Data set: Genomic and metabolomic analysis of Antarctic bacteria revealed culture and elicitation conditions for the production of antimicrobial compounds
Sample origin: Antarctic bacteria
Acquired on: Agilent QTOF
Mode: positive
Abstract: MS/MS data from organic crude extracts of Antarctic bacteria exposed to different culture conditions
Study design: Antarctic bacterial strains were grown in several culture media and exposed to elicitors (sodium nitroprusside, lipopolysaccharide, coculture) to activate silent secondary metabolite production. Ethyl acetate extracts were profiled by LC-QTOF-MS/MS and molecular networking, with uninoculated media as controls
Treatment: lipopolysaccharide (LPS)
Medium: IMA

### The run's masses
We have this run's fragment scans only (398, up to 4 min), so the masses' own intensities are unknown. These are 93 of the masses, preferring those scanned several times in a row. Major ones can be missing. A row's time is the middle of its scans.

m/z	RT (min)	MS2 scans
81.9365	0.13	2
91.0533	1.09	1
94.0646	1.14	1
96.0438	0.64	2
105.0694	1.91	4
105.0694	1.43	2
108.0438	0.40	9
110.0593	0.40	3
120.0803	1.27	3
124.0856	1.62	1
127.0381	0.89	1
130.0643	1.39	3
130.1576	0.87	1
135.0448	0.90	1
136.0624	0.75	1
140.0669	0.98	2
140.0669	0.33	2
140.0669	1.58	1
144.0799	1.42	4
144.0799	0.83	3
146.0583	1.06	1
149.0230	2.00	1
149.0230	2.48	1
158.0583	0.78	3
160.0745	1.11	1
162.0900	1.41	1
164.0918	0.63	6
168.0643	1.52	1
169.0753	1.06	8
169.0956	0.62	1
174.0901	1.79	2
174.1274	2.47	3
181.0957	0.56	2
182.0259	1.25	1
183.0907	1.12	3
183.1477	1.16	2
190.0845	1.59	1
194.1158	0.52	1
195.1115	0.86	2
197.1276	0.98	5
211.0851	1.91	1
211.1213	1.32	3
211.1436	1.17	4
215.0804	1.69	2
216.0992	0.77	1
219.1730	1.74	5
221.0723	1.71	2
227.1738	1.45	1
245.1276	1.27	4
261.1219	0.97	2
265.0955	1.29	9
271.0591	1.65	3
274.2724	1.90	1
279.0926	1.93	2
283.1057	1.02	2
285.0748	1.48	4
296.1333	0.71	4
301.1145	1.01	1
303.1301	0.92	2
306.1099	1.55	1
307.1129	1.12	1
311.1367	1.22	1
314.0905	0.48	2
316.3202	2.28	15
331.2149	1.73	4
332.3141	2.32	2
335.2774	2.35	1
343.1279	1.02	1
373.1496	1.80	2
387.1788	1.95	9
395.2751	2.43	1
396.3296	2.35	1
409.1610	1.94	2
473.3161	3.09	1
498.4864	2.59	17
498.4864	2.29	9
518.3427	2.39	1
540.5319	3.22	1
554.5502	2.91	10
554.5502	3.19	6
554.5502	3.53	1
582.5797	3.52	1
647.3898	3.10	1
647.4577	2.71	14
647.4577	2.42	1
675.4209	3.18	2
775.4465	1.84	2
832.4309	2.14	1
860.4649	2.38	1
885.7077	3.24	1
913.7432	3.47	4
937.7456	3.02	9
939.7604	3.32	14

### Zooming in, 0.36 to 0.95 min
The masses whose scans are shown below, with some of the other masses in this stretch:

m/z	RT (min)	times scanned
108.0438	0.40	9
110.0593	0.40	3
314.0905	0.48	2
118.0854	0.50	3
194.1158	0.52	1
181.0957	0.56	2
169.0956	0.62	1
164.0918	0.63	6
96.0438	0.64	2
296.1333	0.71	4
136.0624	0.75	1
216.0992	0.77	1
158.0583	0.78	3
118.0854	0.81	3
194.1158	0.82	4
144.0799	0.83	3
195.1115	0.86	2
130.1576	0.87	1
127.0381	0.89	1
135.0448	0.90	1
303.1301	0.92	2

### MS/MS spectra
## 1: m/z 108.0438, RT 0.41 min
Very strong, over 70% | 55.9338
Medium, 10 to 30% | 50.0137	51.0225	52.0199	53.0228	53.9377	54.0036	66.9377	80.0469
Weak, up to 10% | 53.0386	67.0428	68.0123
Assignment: Ion formula C6H6NO+; adduct and structure open. A better scan would help confirm this. Much of the strong signal is not assigned to this ion.

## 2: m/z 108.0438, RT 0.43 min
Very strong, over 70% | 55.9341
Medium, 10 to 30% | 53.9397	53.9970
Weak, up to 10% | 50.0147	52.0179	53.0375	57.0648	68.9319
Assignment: Ion formula C6H6NO+; adduct and structure open. A better scan would help confirm this. Much of the strong signal is not assigned to this ion.

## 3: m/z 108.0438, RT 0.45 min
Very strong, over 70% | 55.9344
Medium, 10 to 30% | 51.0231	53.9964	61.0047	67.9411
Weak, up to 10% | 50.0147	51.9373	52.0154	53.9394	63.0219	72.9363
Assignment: Tentative composition C6H6NO+. A better scan would help confirm this. Much of the strong signal is not assigned to this ion.

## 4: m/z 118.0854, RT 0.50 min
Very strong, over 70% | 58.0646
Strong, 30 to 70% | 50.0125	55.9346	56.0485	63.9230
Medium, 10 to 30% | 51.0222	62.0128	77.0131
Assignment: Ion formula C5H12NO2+; adduct and structure open. A better scan would help confirm this. (p = 0.90).
Peak formulas, by exact mass: 51.0222 C4H3+ | 56.0485 C3H6N+ (loss of C2H6O2) | 58.0646 C3H8N+ (loss of C2H4O2)

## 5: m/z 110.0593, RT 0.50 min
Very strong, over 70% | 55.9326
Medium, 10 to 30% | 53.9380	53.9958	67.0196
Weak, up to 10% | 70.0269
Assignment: Tentative composition C6H8NO+. Much of the strong signal is not assigned to this ion.

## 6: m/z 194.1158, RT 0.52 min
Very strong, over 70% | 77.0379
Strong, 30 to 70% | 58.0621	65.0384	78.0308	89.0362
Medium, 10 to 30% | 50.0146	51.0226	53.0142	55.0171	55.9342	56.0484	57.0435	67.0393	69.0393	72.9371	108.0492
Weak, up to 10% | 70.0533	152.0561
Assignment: Ion C11H16NO2+, likely [M+H]+ of C11H15NO2; structure open. Much of the strong signal is not assigned to this ion.

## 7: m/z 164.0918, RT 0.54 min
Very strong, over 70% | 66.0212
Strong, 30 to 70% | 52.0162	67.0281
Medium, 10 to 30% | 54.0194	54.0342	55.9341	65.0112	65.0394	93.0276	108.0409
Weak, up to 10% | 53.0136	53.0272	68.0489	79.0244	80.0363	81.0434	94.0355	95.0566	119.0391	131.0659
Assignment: Ion C7H10N5+, likely [M+H]+ of C7H9N5; structure open. A better scan would help confirm this. (p = 0.92).
Peak formulas, by exact mass: 53.0136 C2HN2+ | 54.0342 C3H4N+ | 67.0281 C3H3N2+ (loss of C4H7N3) | 68.0489 C4H6N+ (loss of C3H4N4) | 81.0434 C4H5N2+ (loss of C3H5N3)
Structure candidates for C7H9N5 [M+H]+, most likely first: 41% 6-dimethylaminopurine, CN(C)c1ncnc2nc[nH]c12 | 4% N,N-dimethylpurin-4-amine, CN(C)C12N=CN=CC1=NC=N2 | 55% none of these

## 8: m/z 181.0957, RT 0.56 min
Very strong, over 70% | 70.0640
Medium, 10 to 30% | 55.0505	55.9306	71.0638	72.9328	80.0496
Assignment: Ion formula C9H13N2O2+; adduct and structure open. A better scan would help confirm this. (p = 0.98).
Peak formulas, by exact mass: 70.0640 C4H8N+ | 80.0496 C5H6N+

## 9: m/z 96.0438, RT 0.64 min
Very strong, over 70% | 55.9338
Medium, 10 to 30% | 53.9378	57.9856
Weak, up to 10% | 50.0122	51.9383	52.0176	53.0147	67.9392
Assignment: Ion formula C5H6NO+; adduct and structure open. A better scan would help confirm this. Much of the strong signal is not assigned to this ion.

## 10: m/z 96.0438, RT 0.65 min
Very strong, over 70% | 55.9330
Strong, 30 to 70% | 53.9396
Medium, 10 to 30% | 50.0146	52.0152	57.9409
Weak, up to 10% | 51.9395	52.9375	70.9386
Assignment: Ion formula C5H6NO+; adduct and structure open. A better scan would help confirm this. Much of the strong signal is not assigned to this ion.

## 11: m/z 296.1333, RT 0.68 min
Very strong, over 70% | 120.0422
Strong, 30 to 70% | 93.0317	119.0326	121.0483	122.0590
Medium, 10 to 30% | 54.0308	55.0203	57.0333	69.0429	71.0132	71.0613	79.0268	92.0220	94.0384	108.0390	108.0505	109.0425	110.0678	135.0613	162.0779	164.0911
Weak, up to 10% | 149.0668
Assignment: Likely N6,N6-Dimethyladenosine, CN(C)c1ncnc2c1ncn2C1OC(CO)C(O)C1O (C12H17N5O4, [M+H]+). (p = 0.75).
Peak formulas, by exact mass: 57.0333 C3H5O+ | 69.0429 C3H5N2+ | 71.0132 C3H3O2+ | 71.0613 C3H7N2+ | 94.0384 C4H4N3+ | 119.0326 C4H7O4+ | 122.0590 C7H8NO+ | 162.0779 C7H8N5+ (piece *n1cnc2c(N(C)C)ncnc21)
Structure candidates for C12H17N5O4 [M+H]+, most likely first: 75% N6,N6-Dimethyladenosine, CN(C)c1ncnc2c1ncn2C1OC(CO)C(O)C1O | 25% none of these

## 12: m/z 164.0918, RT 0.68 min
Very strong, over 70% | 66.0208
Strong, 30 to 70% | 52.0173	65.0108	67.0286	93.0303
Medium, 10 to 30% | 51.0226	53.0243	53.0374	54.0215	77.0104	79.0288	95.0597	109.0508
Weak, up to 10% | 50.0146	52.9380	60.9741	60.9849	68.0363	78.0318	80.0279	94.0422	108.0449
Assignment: [M+H]+ of C7H9N5; best candidate, uncertain: 6-dimethylaminopurine, CN(C)c1ncnc2nc[nH]c12. (p = 0.54).
Peak formulas, by exact mass: 51.0226 C4H3+ | 52.0173 C3H2N+ | 53.0374 C4H5+ | 67.0286 C3H3N2+ (loss of C4H7N3) | 79.0288 C4H3N2+ (loss of C3H7N3) | 95.0597 C5H7N2+ (loss of C2H3N3) | 109.0508 C4H5N4+ (loss of C3H5N)
Structure candidates for C7H9N5 [M+H]+, most likely first: 54% 6-dimethylaminopurine, CN(C)c1ncnc2nc[nH]c12 | 46% none of these

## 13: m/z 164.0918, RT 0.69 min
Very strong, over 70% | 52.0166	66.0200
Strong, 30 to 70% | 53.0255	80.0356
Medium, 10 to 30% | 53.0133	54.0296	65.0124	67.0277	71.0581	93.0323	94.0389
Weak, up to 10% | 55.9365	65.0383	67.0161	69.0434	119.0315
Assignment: Likely 6-dimethylaminopurine, CN(C)c1ncnc2nc[nH]c12 (C7H9N5, [M+H]+). (p = 0.83).
Peak formulas, by exact mass: 52.0166 C3H2N+ | 53.0133 C2HN2+ | 65.0124 C3HN2+ (loss of C4H9N3) | 67.0277 C3H3N2+ (loss of C4H7N3) | 69.0434 C3H5N2+ (loss of C4H5N3) | 94.0389 C4H4N3+ (loss of C3H6N2)
Structure candidates for C7H9N5 [M+H]+, most likely first: 83% 6-dimethylaminopurine, CN(C)c1ncnc2nc[nH]c12 | 17% none of these

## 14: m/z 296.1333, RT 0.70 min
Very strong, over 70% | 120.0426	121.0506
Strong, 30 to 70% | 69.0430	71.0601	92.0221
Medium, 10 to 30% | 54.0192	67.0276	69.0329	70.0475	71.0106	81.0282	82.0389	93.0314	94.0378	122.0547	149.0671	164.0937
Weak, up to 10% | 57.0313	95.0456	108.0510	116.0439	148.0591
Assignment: Likely N6,N6-Dimethyladenosine, CN(C)c1ncnc2c1ncn2C1OC(CO)C(O)C1O (C12H17N5O4, [M+H]+). A better scan would help confirm this. (p = 0.73).
Peak formulas, by exact mass: 67.0276 C3H3N2+ | 69.0329 C4H5O+ | 69.0430 C3H5N2+ | 71.0601 C3H7N2+ | 82.0389 C3H4N3+ | 116.0439 C3H6N3O2+ | 148.0591 C5H10NO4+
Structure candidates for C12H17N5O4 [M+H]+, most likely first: 73% N6,N6-Dimethyladenosine, CN(C)c1ncnc2c1ncn2C1OC(CO)C(O)C1O | 4% CN(C)c1ncnc2c1cnn2C1OC(CO)C(O)C1O | 23% none of these

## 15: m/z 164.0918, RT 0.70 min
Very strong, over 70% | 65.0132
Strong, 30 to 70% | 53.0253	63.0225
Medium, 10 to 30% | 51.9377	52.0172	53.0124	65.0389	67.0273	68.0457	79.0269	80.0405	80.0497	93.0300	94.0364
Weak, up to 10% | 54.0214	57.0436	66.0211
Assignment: Ion C7H10N5+, likely [M+H]+ of C7H9N5; structure open. (p = 0.76).
Peak formulas, by exact mass: 52.0172 C3H2N+ | 53.0124 C2HN2+ | 57.0436 C2H5N2+ | 65.0132 C3HN2+ (loss of C4H9N3) | 67.0273 C3H3N2+ (loss of C4H7N3) | 80.0497 C5H6N+ (loss of C2H4N4)
Structure candidates for C7H9N5 [M+H]+, most likely first: 29% 6-dimethylaminopurine, CN(C)c1ncnc2nc[nH]c12 | 71% none of these

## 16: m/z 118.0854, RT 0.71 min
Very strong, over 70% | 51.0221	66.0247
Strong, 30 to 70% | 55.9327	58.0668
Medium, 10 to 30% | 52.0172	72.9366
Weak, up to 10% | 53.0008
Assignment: Ion formula C5H12NO2+; adduct and structure open. A better scan would help confirm this. Much of the strong signal is not assigned to this ion.

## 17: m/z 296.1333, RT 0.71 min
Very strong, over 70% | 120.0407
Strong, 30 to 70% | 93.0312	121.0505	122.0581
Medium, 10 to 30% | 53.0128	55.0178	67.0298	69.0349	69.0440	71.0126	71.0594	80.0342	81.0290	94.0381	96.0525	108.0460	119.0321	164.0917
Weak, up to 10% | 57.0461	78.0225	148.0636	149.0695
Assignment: Likely N6,N6-Dimethyladenosine, CN(C)c1ncnc2c1ncn2C1OC(CO)C(O)C1O (C12H17N5O4, [M+H]+). (p = 0.75).
Peak formulas, by exact mass: 53.0128 C2HN2+ | 55.0178 C3H3O+ | 57.0461 C2H5N2+ | 67.0298 C3H3N2+ | 69.0440 C3H5N2+ | 71.0126 C3H3O2+ | 71.0594 C3H7N2+ | 80.0342 CH6NO3+ | 94.0381 C4H4N3+ | 149.0695 C8H9N2O+
Structure candidates for C12H17N5O4 [M+H]+, most likely first: 75% N6,N6-Dimethyladenosine, CN(C)c1ncnc2c1ncn2C1OC(CO)C(O)C1O | 25% none of these

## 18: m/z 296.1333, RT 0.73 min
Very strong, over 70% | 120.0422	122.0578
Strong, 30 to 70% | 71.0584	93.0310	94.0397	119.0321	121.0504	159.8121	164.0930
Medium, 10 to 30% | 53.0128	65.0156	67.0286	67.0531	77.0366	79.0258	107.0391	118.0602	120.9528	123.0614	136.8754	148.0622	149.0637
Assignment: Likely N6,N6-Dimethyladenosine, CN(C)c1ncnc2c1ncn2C1OC(CO)C(O)C1O (C12H17N5O4, [M+H]+). (p = 0.79).
Peak formulas, by exact mass: 53.0128 C2HN2+ | 67.0286 C3H3N2+ | 67.0531 C5H7+ | 94.0397 C4H4N3+ | 118.0602 C3H8N3O2+ | 148.0622 C6H6N5+ | 164.0930 C7H10N5+ (piece *n1cnc2c(N(C)C)ncnc21)
Structure candidates for C12H17N5O4 [M+H]+, most likely first: 79% N6,N6-Dimethyladenosine, CN(C)c1ncnc2c1ncn2C1OC(CO)C(O)C1O | 21% none of these

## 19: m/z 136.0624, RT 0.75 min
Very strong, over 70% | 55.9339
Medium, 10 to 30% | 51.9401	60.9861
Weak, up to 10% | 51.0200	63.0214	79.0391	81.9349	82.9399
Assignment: Ion formula C5H6N5+; adduct and structure open. A better scan would help confirm this. Much of the strong signal is not assigned to this ion.

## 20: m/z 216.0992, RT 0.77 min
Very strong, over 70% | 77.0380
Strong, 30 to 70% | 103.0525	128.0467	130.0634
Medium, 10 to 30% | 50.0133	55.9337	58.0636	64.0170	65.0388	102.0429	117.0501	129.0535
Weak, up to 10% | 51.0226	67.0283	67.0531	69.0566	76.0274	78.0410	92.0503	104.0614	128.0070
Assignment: Ion C11H15NNaO2+, likely [M+Na]+ of C11H15NO2; structure open. Another ion of the same compound would help confirm this. (p = 0.80).
Peak formulas, by exact mass: 51.0226 C4H3+ | 58.0636 C3H8N+ | 65.0388 C5H5+ | 77.0380 C6H5+ | 92.0503 C6H6N+ | 128.0467 C7H7NNa+ (loss of C4H8O2)

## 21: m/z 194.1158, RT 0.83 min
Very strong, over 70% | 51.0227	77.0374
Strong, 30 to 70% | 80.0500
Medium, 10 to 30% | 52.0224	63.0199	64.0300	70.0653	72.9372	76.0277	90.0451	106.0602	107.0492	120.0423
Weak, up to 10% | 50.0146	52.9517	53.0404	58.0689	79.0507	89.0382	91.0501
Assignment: Appears at about the same time as scan 20, and the two masses fit one molecule, C11H15NO2, as [M+Na]+ there and [M+H]+ here. So this ion is probably C11H16NO2+.
Peak formulas, by exact mass: 51.0227 C4H3+ | 70.0653 C4H8N+ | 77.0374 C6H5+ | 80.0500 C5H6N+ | 89.0382 C7H5+ | 107.0492 C7H7O+ (loss of C4H9NO)

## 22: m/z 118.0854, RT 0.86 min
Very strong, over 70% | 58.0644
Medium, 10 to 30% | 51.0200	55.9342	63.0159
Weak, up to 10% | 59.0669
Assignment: Ion formula C5H12NO2+; adduct and structure open. A better scan would help confirm this. (p = 0.98).
Peak formulas, by exact mass: 58.0644 C3H8N+ (loss of C2H4O2)

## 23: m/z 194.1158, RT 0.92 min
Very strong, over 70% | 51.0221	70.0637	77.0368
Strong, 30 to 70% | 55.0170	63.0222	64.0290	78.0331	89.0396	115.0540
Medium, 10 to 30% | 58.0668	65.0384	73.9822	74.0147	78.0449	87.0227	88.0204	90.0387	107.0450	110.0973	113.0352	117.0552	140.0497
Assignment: Elutes with scan 20, and together they fit one molecule, C11H15NO2, as [M+Na]+ there and [M+H]+ here. So this ion is probably C11H16NO2+.
Peak formulas, by exact mass: 51.0221 C4H3+ | 55.0170 C3H3O+ | 63.0222 C5H3+ | 65.0384 C5H5+ | 70.0637 C4H8N+ | 77.0368 C6H5+ | 78.0331 C5H4N+ | 89.0396 C7H5+ | 110.0973 C7H12N+ (loss of C4H4O2) | 115.0540 C9H7+
Structure candidates for C11H15NO2 [M+H]+, most likely first: 7% 3,4-Methylenedioxy-N-methylamphetamine (MDMA), CNC(C)Cc1ccc2c(c1)OCO2 | 4% [3-(1-methylazetidin-3-yl)oxyphenyl]methanol, CN1CC(Oc2cccc(CO)c2)C1 | 89% none of these

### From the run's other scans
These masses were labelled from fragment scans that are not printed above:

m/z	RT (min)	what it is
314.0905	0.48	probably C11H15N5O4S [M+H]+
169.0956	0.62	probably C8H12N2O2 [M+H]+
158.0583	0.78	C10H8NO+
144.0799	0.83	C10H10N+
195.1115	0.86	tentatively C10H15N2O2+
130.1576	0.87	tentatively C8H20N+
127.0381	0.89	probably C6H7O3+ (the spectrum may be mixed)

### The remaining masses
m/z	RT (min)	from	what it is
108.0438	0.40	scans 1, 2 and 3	probably C6H6NO+ (the spectrum may be mixed)
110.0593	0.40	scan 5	tentatively C6H8NO+ (the spectrum may be mixed)
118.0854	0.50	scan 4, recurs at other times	probably C5H12NO2+ (perhaps background, or a peak's tail)
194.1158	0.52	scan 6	probably C11H15NO2 [M+H]+ (the spectrum may be mixed)
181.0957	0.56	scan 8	probably C9H13N2O2+
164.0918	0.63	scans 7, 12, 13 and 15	likely 6-dimethylaminopurine, C7H9N5 [M+H]+
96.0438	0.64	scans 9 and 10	probably C5H6NO+ (the spectrum may be mixed)
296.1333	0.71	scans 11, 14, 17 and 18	likely N6,N6-Dimethyladenosine, C12H17N5O4 [M+H]+
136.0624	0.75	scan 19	probably C5H6N5+ (the spectrum may be mixed)
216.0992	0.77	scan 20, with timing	probably [M+Na]+ of the molecule that gives 194.1158 (C11H15NO2)
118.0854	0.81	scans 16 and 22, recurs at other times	probably C5H12NO2+ (the spectrum may be mixed) (perhaps background, or a peak's tail)
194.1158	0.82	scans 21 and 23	probably C11H15NO2 [M+H]+
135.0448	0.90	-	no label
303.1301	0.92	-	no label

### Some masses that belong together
- At 0.82 min, 2 masses probably come from one molecule, C11H15NO2: 194.1158 [M+H]+ and 216.0992 [M+Na]+.